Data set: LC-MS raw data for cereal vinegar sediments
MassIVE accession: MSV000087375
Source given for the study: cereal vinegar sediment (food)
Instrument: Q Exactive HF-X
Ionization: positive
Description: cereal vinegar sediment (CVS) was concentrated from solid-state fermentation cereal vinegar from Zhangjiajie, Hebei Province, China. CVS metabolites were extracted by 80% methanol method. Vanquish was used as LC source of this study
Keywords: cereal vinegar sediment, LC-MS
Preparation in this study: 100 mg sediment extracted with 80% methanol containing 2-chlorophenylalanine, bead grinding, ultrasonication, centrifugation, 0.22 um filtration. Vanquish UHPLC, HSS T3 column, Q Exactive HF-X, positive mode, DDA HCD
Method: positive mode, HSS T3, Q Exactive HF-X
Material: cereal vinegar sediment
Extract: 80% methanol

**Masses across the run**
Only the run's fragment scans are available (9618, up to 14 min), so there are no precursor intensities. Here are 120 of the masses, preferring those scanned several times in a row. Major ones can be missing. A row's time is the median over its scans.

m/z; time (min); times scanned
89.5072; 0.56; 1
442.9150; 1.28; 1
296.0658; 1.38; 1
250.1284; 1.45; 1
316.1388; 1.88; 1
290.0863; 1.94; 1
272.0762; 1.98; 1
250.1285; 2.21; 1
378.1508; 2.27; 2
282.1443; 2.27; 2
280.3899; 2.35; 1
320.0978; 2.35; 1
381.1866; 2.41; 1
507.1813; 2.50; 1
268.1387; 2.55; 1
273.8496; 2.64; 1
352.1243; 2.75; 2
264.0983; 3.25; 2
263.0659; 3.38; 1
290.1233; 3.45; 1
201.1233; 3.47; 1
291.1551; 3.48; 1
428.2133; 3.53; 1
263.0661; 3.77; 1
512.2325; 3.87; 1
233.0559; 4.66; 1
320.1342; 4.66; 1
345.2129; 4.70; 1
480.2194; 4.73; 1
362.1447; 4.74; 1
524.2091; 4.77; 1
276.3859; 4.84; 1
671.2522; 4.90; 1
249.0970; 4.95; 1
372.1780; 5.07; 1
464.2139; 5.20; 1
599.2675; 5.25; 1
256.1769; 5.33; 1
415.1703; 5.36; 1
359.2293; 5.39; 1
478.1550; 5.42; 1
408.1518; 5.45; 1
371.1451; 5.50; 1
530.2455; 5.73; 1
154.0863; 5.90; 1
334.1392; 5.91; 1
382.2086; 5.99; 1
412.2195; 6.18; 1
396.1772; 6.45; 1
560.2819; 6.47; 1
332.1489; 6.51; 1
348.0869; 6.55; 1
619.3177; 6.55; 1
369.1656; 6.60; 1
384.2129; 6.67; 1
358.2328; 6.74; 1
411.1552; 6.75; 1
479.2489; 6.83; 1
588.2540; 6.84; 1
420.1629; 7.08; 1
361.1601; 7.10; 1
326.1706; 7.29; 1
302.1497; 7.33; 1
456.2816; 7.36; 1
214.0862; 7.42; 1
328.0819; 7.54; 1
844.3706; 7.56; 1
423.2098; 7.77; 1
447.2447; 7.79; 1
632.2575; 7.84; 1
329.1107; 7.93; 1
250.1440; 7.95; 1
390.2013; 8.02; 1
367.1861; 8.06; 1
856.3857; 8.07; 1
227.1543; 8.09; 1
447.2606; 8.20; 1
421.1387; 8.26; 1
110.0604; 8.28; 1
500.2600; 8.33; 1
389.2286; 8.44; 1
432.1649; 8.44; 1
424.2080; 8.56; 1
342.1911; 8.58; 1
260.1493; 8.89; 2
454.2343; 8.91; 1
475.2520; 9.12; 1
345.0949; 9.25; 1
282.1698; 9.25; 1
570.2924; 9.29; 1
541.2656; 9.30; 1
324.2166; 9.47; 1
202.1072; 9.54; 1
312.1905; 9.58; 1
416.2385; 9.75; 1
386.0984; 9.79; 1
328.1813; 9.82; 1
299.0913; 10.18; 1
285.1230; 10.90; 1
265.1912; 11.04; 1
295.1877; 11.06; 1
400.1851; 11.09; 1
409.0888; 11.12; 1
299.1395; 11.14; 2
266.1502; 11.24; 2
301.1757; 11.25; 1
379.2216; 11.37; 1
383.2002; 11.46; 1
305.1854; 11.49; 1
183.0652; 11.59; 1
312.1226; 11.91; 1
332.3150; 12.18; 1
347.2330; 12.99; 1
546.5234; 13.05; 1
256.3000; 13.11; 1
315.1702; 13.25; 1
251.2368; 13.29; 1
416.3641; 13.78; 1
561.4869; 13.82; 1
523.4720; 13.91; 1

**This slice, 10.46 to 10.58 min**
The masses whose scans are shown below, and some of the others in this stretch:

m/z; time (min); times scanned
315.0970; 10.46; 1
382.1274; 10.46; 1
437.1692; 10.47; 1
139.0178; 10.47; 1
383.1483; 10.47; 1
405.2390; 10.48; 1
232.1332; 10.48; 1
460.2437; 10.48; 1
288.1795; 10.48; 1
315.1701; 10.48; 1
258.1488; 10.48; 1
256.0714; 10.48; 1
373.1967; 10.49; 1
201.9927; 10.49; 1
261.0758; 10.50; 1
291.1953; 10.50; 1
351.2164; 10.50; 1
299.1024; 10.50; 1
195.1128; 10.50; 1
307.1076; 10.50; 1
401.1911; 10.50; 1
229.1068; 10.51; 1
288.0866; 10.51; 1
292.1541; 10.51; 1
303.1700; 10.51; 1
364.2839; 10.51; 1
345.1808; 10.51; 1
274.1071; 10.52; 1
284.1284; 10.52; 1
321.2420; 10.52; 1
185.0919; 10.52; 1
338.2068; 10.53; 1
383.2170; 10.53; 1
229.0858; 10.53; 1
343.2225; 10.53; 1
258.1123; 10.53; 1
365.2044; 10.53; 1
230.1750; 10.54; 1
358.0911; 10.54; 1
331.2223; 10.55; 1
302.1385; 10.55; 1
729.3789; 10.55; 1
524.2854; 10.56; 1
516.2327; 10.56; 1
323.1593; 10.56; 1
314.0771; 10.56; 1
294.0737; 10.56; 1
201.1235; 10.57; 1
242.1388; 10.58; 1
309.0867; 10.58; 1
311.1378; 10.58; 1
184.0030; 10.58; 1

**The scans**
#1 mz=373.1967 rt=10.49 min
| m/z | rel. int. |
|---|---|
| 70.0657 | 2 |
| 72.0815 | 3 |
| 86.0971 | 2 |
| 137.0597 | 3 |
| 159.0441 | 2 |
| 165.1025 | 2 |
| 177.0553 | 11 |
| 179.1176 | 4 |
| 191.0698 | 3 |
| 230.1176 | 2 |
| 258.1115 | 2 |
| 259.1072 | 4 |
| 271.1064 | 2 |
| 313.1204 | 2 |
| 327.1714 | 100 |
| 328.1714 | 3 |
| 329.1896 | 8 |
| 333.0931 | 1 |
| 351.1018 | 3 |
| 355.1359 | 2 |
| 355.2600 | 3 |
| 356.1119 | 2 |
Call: Best ion formula, uncertain: C20H30NaO5+. Another ion of the same compound would help confirm this.

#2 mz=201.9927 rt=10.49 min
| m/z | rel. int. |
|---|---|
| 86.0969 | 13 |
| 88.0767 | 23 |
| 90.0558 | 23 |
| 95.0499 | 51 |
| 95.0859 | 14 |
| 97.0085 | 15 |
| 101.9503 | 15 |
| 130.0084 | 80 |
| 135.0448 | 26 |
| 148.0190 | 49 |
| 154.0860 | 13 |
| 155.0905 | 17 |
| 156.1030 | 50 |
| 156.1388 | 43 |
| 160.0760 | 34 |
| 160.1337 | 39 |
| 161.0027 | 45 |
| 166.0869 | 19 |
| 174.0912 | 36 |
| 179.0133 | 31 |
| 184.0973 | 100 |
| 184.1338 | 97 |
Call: Formula: undetermined. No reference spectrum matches.

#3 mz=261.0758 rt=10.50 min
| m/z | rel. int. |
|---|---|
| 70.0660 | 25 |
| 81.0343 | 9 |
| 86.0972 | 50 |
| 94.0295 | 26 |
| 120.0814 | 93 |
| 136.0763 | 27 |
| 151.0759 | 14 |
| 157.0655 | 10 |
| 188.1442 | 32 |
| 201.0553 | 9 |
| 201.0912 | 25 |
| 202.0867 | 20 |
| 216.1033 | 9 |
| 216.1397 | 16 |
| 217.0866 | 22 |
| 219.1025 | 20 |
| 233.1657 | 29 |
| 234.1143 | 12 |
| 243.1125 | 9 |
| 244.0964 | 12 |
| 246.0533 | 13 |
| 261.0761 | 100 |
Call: Precursor loses CO2 to 217.0866. By mass alone: 94.0295 C5H4NO+, 86.0972 C5H12N+, 81.0343 C5H5O+, 70.0660 C4H8N+. Often a marker: 86.0972 (leucine or isoleucine immonium), 70.0660 (proline immonium); isomers are possible. Formula: undetermined. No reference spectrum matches.

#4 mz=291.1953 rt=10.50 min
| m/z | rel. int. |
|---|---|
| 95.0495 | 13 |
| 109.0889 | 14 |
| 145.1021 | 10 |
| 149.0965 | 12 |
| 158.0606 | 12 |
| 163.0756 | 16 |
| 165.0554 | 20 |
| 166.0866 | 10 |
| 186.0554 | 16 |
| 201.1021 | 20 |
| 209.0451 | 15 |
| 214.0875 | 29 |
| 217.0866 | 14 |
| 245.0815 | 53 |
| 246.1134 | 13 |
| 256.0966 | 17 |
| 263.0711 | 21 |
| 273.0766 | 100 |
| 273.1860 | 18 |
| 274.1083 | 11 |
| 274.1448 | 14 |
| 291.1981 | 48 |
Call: Best ion formula, uncertain: C18H27O3+. Much of the strong signal is not assigned to this ion.

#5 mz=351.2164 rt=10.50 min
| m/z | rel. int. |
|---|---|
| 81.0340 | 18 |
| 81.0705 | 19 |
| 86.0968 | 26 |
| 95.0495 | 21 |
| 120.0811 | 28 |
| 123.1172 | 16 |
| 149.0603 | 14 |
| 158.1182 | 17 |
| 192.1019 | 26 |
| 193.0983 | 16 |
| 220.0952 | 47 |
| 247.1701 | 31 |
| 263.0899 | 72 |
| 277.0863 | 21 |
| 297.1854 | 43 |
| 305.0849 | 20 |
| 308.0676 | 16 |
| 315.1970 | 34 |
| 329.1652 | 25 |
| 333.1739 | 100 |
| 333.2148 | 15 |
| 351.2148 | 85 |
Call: Precursor loses 2 H2O to 315.1970, 3 H2O to 297.1854. By mass alone: 158.1182 C8H16NO2+, 123.1172 C9H15+, 120.0811 C8H10N+, 95.0495 C6H7O+, 86.0968 C5H12N+, 81.0705 C6H9+, 81.0340 C5H5O+. Often a marker: 120.0811 (phenylalanine immonium), 86.0968 (leucine or isoleucine immonium); isomers are possible. Formula: undetermined. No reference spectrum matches.

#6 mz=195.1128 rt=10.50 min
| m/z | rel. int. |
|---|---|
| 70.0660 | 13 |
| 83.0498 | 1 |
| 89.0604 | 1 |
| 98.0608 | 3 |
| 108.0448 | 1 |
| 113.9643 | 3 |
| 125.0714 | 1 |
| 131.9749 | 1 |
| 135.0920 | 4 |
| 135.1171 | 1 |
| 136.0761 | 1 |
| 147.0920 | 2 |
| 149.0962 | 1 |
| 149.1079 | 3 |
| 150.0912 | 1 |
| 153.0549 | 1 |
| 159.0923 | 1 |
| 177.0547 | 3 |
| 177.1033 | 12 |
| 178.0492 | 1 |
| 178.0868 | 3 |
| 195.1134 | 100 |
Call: Composition C10H15N2O2+; not identified further.
Chance of each structure for C10H14N2O2 [M+H]+: 0.29 O=C1C2CCCN2C(=O)C2CCCN12 | 0.06 Laccarin, CC(O)=C1C(O)=NC2C1=NCCC2C | 0.65 none of these
Assigned peaks: 70.0660 = C4H8N+ loss of C6H7NO2 | 83.0498 = C5H7O+ loss of C5H8N2O | 98.0608 = C5H8NO+ loss of C5H7NO | 108.0448 = C6H6NO+ loss of C4H9NO | 125.0714 = C6H9N2O+ loss of C4H6O | 135.0920 = C8H11N2+ loss of C2H4O2 | 136.0761 = C8H10NO+ loss of C2H5NO | 147.0920 = C9H11N2+ loss of CH4O2 | 149.1079 = C9H13N2+ loss of CH2O2 | 150.0912 = C9H12NO+ loss of CH3NO | 159.0923 = C10H11N2+ loss of 2 H2O | 177.1033 = C10H13N2O+ loss of H2O | 178.0868 = C10H12NO2+ loss of NH3 | 195.1134 = C10H15N2O2+ (precursor)

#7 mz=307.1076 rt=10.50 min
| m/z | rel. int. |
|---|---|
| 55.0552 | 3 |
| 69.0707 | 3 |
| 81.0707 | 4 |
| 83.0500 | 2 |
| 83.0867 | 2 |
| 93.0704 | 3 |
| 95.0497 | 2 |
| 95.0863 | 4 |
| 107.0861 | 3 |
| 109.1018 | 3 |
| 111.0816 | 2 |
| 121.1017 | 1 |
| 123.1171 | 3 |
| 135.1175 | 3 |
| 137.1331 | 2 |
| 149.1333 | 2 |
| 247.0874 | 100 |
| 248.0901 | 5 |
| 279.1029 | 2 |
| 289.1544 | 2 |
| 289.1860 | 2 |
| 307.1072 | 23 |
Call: Best ion formula, uncertain: C18H15N2O3+. The call may need more than this one scan.
Assigned peaks: 247.0874 = C16H11N2O+ loss of C2H4O2 | 307.1072 = C18H15N2O3+ (precursor)

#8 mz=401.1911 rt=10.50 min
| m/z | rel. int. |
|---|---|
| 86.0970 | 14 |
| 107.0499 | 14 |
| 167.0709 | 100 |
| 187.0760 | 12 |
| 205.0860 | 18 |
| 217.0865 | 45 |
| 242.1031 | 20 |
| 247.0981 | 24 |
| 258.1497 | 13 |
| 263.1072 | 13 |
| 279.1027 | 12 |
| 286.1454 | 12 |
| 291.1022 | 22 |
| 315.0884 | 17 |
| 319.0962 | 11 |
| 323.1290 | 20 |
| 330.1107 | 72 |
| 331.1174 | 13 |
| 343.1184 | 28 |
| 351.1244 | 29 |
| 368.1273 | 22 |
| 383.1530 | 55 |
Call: By mass alone: 107.0499 C7H7O+, 86.0970 C5H12N+. Formula: undetermined. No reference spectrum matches.

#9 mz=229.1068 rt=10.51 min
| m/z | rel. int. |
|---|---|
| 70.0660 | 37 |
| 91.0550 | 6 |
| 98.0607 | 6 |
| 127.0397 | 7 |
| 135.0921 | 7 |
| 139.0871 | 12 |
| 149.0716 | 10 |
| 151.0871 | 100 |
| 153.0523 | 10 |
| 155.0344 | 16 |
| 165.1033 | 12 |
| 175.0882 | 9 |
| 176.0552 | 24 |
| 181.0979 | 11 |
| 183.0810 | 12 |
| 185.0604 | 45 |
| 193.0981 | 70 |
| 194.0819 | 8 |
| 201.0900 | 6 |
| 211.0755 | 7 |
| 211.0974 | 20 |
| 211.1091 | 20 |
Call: Precursor loses H2O to 211.0974. By mass alone: 165.1033 C9H13N2O+, 151.0871 C8H11N2O+, 139.0871 C7H11N2O+, 135.0921 C8H11N2+, 127.0397 C6H7O3+, 98.0607 C5H8NO+, 91.0550 C7H7+, 70.0660 C4H8N+. Often a marker: 70.0660 (proline immonium); isomers are possible. Formula: undetermined. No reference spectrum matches.

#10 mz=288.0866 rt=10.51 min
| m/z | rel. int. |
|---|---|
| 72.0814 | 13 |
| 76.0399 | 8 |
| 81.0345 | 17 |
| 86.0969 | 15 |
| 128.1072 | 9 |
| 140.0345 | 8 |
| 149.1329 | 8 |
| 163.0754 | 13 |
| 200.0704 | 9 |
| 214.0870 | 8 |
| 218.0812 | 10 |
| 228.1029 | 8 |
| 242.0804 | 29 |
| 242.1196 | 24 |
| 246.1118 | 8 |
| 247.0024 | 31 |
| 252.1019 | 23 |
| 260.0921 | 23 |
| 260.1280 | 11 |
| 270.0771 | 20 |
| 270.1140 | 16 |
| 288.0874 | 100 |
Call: Best ion formula, uncertain: C15H14NO5+.

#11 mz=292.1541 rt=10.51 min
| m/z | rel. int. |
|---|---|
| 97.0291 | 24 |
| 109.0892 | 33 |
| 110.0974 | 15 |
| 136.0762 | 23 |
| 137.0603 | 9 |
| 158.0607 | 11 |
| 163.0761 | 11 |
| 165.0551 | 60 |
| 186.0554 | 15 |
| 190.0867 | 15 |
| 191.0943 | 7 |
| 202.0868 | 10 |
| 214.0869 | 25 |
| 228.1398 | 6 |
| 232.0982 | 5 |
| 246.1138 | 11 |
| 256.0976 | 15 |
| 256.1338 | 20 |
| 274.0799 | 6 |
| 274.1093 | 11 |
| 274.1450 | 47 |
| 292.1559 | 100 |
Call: Composition C16H22NO4+; not identified further.
Assigned peaks: 97.0291 = C5H5O2+ loss of C11H17NO2 | 110.0974 = C7H12N+ loss of C9H10O4 | 136.0762 = C8H10NO+ loss of C8H12O3 | 137.0603 = C8H9O2+ loss of C8H13NO2 | 158.0607 = C10H8NO+ loss of C6H14O3 | 163.0761 = C10H11O2+ loss of C6H11NO2 | 165.0551 = C9H9O3+ loss of C7H13NO | 190.0867 = C11H12NO2+ loss of C5H10O2 | 191.0943 = C11H13NO2+• | 202.0868 = C12H12NO2+ loss of C4H10O2 | 214.0869 = C13H12NO2+ | 228.1398 = C15H18NO+ loss of CH2O2 + H2O | 232.0982 = C13H14NO3+ loss of C3H8O | 246.1138 = C14H16NO3+ loss of C2H6O | 256.1338 = C16H18NO2+ loss of 2 H2O | 274.1450 = C16H20NO3+ loss of H2O | 292.1559 = C16H22NO4+ (precursor)

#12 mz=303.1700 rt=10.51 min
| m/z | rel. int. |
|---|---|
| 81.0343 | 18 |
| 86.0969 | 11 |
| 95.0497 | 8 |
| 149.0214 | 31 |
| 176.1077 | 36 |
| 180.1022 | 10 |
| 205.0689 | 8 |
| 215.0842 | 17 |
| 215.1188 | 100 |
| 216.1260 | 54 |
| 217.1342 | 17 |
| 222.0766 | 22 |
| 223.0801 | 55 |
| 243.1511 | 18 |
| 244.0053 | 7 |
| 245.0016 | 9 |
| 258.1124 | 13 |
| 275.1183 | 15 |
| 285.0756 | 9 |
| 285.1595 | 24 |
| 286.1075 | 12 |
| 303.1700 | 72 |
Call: Precursor loses C2H7N to 258.1124, C2H4O2 to 243.1511. By mass alone: 95.0497 C6H7O+, 86.0969 C5H12N+, 81.0343 C5H5O+. Formula: undetermined. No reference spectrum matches.

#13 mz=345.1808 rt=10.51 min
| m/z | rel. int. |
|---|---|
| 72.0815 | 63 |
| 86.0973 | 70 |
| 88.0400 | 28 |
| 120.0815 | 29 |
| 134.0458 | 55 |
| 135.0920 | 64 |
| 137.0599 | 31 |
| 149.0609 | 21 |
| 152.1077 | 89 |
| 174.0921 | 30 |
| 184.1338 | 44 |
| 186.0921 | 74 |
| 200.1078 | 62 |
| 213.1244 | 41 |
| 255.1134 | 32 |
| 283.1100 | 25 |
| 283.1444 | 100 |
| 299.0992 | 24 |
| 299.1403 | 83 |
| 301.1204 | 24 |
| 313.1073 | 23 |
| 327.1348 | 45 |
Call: Best ion formula, uncertain: C19H25N2O4+.
Assigned peaks: 72.0815 = C4H10N+ | 86.0973 = C5H12N+ | 88.0400 = C3H6NO2+ | 120.0815 = C8H10N+ | 134.0458 = C4H8NO4+ | 135.0920 = C8H11N2+ | 137.0599 = C8H9O2+ | 149.0609 = C9H9O2+ loss of C10H16N2O2 | 152.1077 = C9H14NO+ loss of C10H11NO3 | 174.0921 = C11H12NO+ loss of C8H13NO3 | 184.1338 = C10H18NO2+ loss of C9H7NO2 | 186.0921 = C12H12NO+ loss of C7H13NO3 | 200.1078 = C13H14NO+ loss of C6H11NO3 | 213.1244 = C10H17N2O3+ loss of C9H8O | 255.1134 = C15H15N2O2+ loss of C4H10O2 | 283.1100 = C16H15N2O3+ | 283.1444 = C17H19N2O2+ loss of C2H6O2 | 299.1403 = C17H19N2O3+ loss of C2H6O | 301.1204 = C16H17N2O4+ loss of C3H8

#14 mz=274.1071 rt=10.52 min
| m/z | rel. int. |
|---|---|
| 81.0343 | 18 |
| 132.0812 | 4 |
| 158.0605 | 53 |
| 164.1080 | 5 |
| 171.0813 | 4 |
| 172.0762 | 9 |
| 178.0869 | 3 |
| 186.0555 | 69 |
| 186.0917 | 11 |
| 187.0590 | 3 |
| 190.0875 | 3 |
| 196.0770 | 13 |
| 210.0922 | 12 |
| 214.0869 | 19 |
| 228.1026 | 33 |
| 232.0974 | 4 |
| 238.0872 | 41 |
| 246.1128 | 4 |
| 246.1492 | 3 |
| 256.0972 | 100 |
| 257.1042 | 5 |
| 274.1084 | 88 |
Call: Composition C15H16NO4+; not identified further.
Assigned peaks: 81.0343 = C5H5O+ loss of C10H11NO3 | 158.0605 = C10H8NO+ loss of C5H8O3 | 171.0813 = C12H11O+ loss of C3H5NO3 | 172.0762 = C11H10NO+ loss of C4H6O3 | 186.0555 = C11H8NO2+ loss of C4H8O2 | 186.0917 = C12H12NO+ loss of C3H4O3 | 196.0770 = C13H10NO+ loss of C2H6O3 | 210.0922 = C14H12NO+ loss of CH2O2 + H2O | 214.0869 = C13H12NO2+ loss of C2H4O2 | 228.1026 = C14H14NO2+ loss of CH2O2 | 238.0872 = C15H12NO2+ loss of 2 H2O | 256.0972 = C15H14NO3+ loss of H2O | 274.1084 = C15H16NO4+ (precursor)

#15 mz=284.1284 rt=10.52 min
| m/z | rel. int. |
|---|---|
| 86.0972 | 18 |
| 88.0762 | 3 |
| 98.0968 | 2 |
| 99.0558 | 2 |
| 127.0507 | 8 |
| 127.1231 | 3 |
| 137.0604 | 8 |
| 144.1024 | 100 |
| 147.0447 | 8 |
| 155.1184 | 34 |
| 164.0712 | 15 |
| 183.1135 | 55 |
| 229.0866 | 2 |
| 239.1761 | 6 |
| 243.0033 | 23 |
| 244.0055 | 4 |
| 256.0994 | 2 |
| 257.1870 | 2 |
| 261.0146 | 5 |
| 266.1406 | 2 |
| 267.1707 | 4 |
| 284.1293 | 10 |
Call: Best ion formula, uncertain: C17H18NO3+. Another ion of the same compound would help confirm this.

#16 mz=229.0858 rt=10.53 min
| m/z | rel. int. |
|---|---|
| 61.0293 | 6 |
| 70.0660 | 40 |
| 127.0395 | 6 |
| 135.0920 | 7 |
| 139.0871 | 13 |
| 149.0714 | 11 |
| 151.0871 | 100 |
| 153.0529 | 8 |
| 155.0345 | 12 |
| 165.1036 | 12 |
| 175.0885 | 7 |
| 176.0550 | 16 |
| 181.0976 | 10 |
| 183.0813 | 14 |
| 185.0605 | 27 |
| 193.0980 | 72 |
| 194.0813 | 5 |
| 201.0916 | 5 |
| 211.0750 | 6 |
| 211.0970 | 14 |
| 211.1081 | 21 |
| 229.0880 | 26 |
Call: Precursor loses CH2O2 to 183.0813. By mass alone: 165.1036 C9H13N2O+, 151.0871 C8H11N2O+, 139.0871 C7H11N2O+, 135.0920 C8H11N2+, 127.0395 C6H7O3+, 70.0660 C4H8N+, 61.0293 C2H5O2+. Often a marker: 70.0660 (proline immonium); isomers are possible. Formula: undetermined. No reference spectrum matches.

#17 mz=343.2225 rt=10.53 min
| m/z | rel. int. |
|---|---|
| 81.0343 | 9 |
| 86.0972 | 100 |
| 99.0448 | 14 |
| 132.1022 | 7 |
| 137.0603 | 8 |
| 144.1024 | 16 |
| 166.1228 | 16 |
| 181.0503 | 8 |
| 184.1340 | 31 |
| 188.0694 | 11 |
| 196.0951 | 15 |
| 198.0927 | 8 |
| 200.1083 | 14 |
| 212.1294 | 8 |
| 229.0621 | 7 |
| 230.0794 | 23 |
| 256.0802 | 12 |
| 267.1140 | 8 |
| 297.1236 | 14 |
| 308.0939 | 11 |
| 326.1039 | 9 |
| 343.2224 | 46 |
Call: Ion C17H31N2O5+, likely [M+H]+ of C17H30N2O5; structure open.
Assigned peaks: 81.0343 = C5H5O+ | 86.0972 = C5H12N+ | 99.0448 = C5H7O2+ | 132.1022 = C6H14NO2+ | 137.0603 = C8H9O2+ | 144.1024 = C7H14NO2+ loss of C10H17NO3 | 166.1228 = C10H16NO+ loss of C7H15NO4 | 181.0503 = C9H9O4+ | 184.1340 = C10H18NO2+ loss of C7H13NO3 | 212.1294 = C11H18NO3+ loss of C6H13NO2 | 343.2224 = C17H31N2O5+ (precursor)

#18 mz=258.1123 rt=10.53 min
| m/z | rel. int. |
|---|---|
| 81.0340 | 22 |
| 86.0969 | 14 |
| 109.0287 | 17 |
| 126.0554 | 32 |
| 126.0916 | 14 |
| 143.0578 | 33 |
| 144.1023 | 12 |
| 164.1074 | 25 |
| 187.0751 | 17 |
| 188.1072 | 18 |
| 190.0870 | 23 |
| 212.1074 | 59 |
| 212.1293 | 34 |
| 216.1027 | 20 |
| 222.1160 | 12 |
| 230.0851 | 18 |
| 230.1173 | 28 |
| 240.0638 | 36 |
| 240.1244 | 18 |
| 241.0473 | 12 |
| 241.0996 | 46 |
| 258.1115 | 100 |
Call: Composition C15H16NO3+; not identified further.

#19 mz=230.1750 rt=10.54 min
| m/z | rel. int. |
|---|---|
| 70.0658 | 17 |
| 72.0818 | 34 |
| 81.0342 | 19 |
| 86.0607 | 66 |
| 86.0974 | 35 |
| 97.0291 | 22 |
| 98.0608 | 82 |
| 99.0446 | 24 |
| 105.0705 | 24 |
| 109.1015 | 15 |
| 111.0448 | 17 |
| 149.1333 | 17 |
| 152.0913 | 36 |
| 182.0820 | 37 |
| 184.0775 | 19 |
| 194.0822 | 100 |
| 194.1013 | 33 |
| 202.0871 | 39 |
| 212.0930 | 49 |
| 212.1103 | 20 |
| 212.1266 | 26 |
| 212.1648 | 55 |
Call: Composition C12H24NO3+; not identified further.
Assigned peaks: 70.0658 = C4H8N+ loss of C8H16O3 | 72.0818 = C4H10N+ loss of C8H14O3 | 81.0342 = C5H5O+ | 86.0607 = C4H8NO+ loss of C8H16O2 | 86.0974 = C5H12N+ loss of C7H12O3 | 97.0291 = C5H5O2+ | 98.0608 = C5H8NO+ loss of C7H16O2 | 99.0446 = C5H7O2+ loss of C7H17NO | 105.0705 = C8H9+ | 109.1015 = C8H13+ loss of C4H11NO3 | 111.0448 = C6H7O2+ | 149.1333 = C11H17+ | 212.1648 = C12H22NO2+ loss of H2O

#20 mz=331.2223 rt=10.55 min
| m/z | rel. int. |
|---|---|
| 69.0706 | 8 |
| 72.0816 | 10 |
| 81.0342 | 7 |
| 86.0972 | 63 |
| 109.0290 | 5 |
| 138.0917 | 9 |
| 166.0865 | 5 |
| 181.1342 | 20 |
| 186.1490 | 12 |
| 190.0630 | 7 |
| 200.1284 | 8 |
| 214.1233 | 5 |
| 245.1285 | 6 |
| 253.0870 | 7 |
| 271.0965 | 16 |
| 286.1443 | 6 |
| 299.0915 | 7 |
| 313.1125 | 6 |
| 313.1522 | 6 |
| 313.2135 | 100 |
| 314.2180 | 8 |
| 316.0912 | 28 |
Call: Best ion formula, uncertain: C16H31N2O5+.
Assigned peaks: 69.0706 = C5H9+ | 72.0816 = C4H10N+ | 81.0342 = C5H5O+ | 86.0972 = C5H12N+ | 109.0290 = C6H5O2+ | 138.0917 = C8H12NO+ loss of C8H19NO4 | 166.0865 = C9H12NO2+ | 181.1342 = C10H17N2O+ loss of C6H14O4 | 186.1490 = C10H20NO2+ loss of C6H11NO3 | 200.1284 = C10H18NO3+ loss of C6H13NO2 | 214.1233 = C14H16NO+ | 313.2135 = C16H29N2O4+ loss of H2O

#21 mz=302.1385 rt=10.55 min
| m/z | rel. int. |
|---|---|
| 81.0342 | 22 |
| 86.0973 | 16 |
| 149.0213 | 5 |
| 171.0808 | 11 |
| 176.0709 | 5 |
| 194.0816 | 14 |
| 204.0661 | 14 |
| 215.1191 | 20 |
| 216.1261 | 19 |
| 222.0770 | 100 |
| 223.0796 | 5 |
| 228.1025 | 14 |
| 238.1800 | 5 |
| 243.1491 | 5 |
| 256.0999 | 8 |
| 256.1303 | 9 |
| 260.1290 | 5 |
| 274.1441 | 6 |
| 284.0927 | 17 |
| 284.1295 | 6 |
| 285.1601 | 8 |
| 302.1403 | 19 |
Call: Composition C17H20NO4+; not identified further.
Assigned peaks: 81.0342 = C5H5O+ | 86.0973 = C5H12N+ | 171.0808 = C12H11O+ loss of C5H9NO3 | 176.0709 = C10H10NO2+ loss of C7H10O2 | 194.0816 = C10H12NO3+ loss of C7H8O | 204.0661 = C11H10NO3+ loss of C6H10O | 222.0770 = C11H12NO4+ loss of C6H8 | 228.1025 = C14H14NO2+ loss of C3H6O2 | 260.1290 = C15H18NO3+ loss of C2H2O | 274.1441 = C16H20NO3+ loss of CO | 284.1295 = C17H18NO3+ loss of H2O | 302.1403 = C17H20NO4+ (precursor)

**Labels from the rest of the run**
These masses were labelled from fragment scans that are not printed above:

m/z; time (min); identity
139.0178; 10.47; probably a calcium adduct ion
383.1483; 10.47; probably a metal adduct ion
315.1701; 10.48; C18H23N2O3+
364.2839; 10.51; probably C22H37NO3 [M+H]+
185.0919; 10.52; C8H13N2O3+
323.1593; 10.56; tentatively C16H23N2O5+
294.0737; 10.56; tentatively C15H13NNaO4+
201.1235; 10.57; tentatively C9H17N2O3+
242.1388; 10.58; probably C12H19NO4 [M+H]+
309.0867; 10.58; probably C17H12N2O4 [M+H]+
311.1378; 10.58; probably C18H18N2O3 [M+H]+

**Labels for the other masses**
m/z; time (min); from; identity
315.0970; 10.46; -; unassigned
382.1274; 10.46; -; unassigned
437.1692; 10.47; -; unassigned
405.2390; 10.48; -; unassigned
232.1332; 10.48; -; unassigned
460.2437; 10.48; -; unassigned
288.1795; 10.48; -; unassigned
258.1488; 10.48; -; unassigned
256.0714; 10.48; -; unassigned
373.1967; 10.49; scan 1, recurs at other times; tentatively C20H30NaO5+ (perhaps background, or a peak's tail)
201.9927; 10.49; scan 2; unassigned
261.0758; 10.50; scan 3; unassigned
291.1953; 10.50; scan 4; tentatively C18H27O3+ (the spectrum may be mixed)
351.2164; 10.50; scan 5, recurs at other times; unassigned (perhaps background, or a peak's tail)
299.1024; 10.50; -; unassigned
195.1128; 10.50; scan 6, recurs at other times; C10H15N2O2+ (perhaps background, or a peak's tail)
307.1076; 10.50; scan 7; tentatively C18H15N2O3+
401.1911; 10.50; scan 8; unassigned
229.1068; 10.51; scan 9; unassigned
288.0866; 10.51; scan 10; tentatively C15H14NO5+
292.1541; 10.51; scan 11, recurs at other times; C16H22NO4+ (perhaps background, or a peak's tail)
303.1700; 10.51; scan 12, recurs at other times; unassigned (perhaps background, or a peak's tail)
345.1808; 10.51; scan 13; tentatively C19H25N2O4+
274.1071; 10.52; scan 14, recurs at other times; C15H16NO4+ (perhaps background, or a peak's tail)
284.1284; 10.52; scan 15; tentatively C17H18NO3+
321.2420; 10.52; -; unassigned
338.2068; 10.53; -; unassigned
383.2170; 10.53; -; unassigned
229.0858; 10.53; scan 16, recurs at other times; unassigned (perhaps background, or a peak's tail)
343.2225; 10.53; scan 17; probably C17H30N2O5 [M+H]+
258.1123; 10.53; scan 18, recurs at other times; probably C15H16NO3+ (perhaps background, or a peak's tail)
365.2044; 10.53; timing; probably [M+Na]+ of the molecule that gives 343.2225 (C17H30N2O5)
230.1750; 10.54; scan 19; C12H24NO3+
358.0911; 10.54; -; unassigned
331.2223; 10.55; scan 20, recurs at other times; tentatively C16H31N2O5+ (perhaps background, or a peak's tail)
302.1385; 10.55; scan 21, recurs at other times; C17H20NO4+ (perhaps background, or a peak's tail)
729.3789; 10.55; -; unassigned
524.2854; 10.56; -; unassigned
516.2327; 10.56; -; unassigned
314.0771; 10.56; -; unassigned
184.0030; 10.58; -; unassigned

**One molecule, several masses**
- At 10.53 min, 2 masses probably come from one molecule, C17H30N2O5: 343.2225 [M+H]+ and 365.2044 [M+Na]+.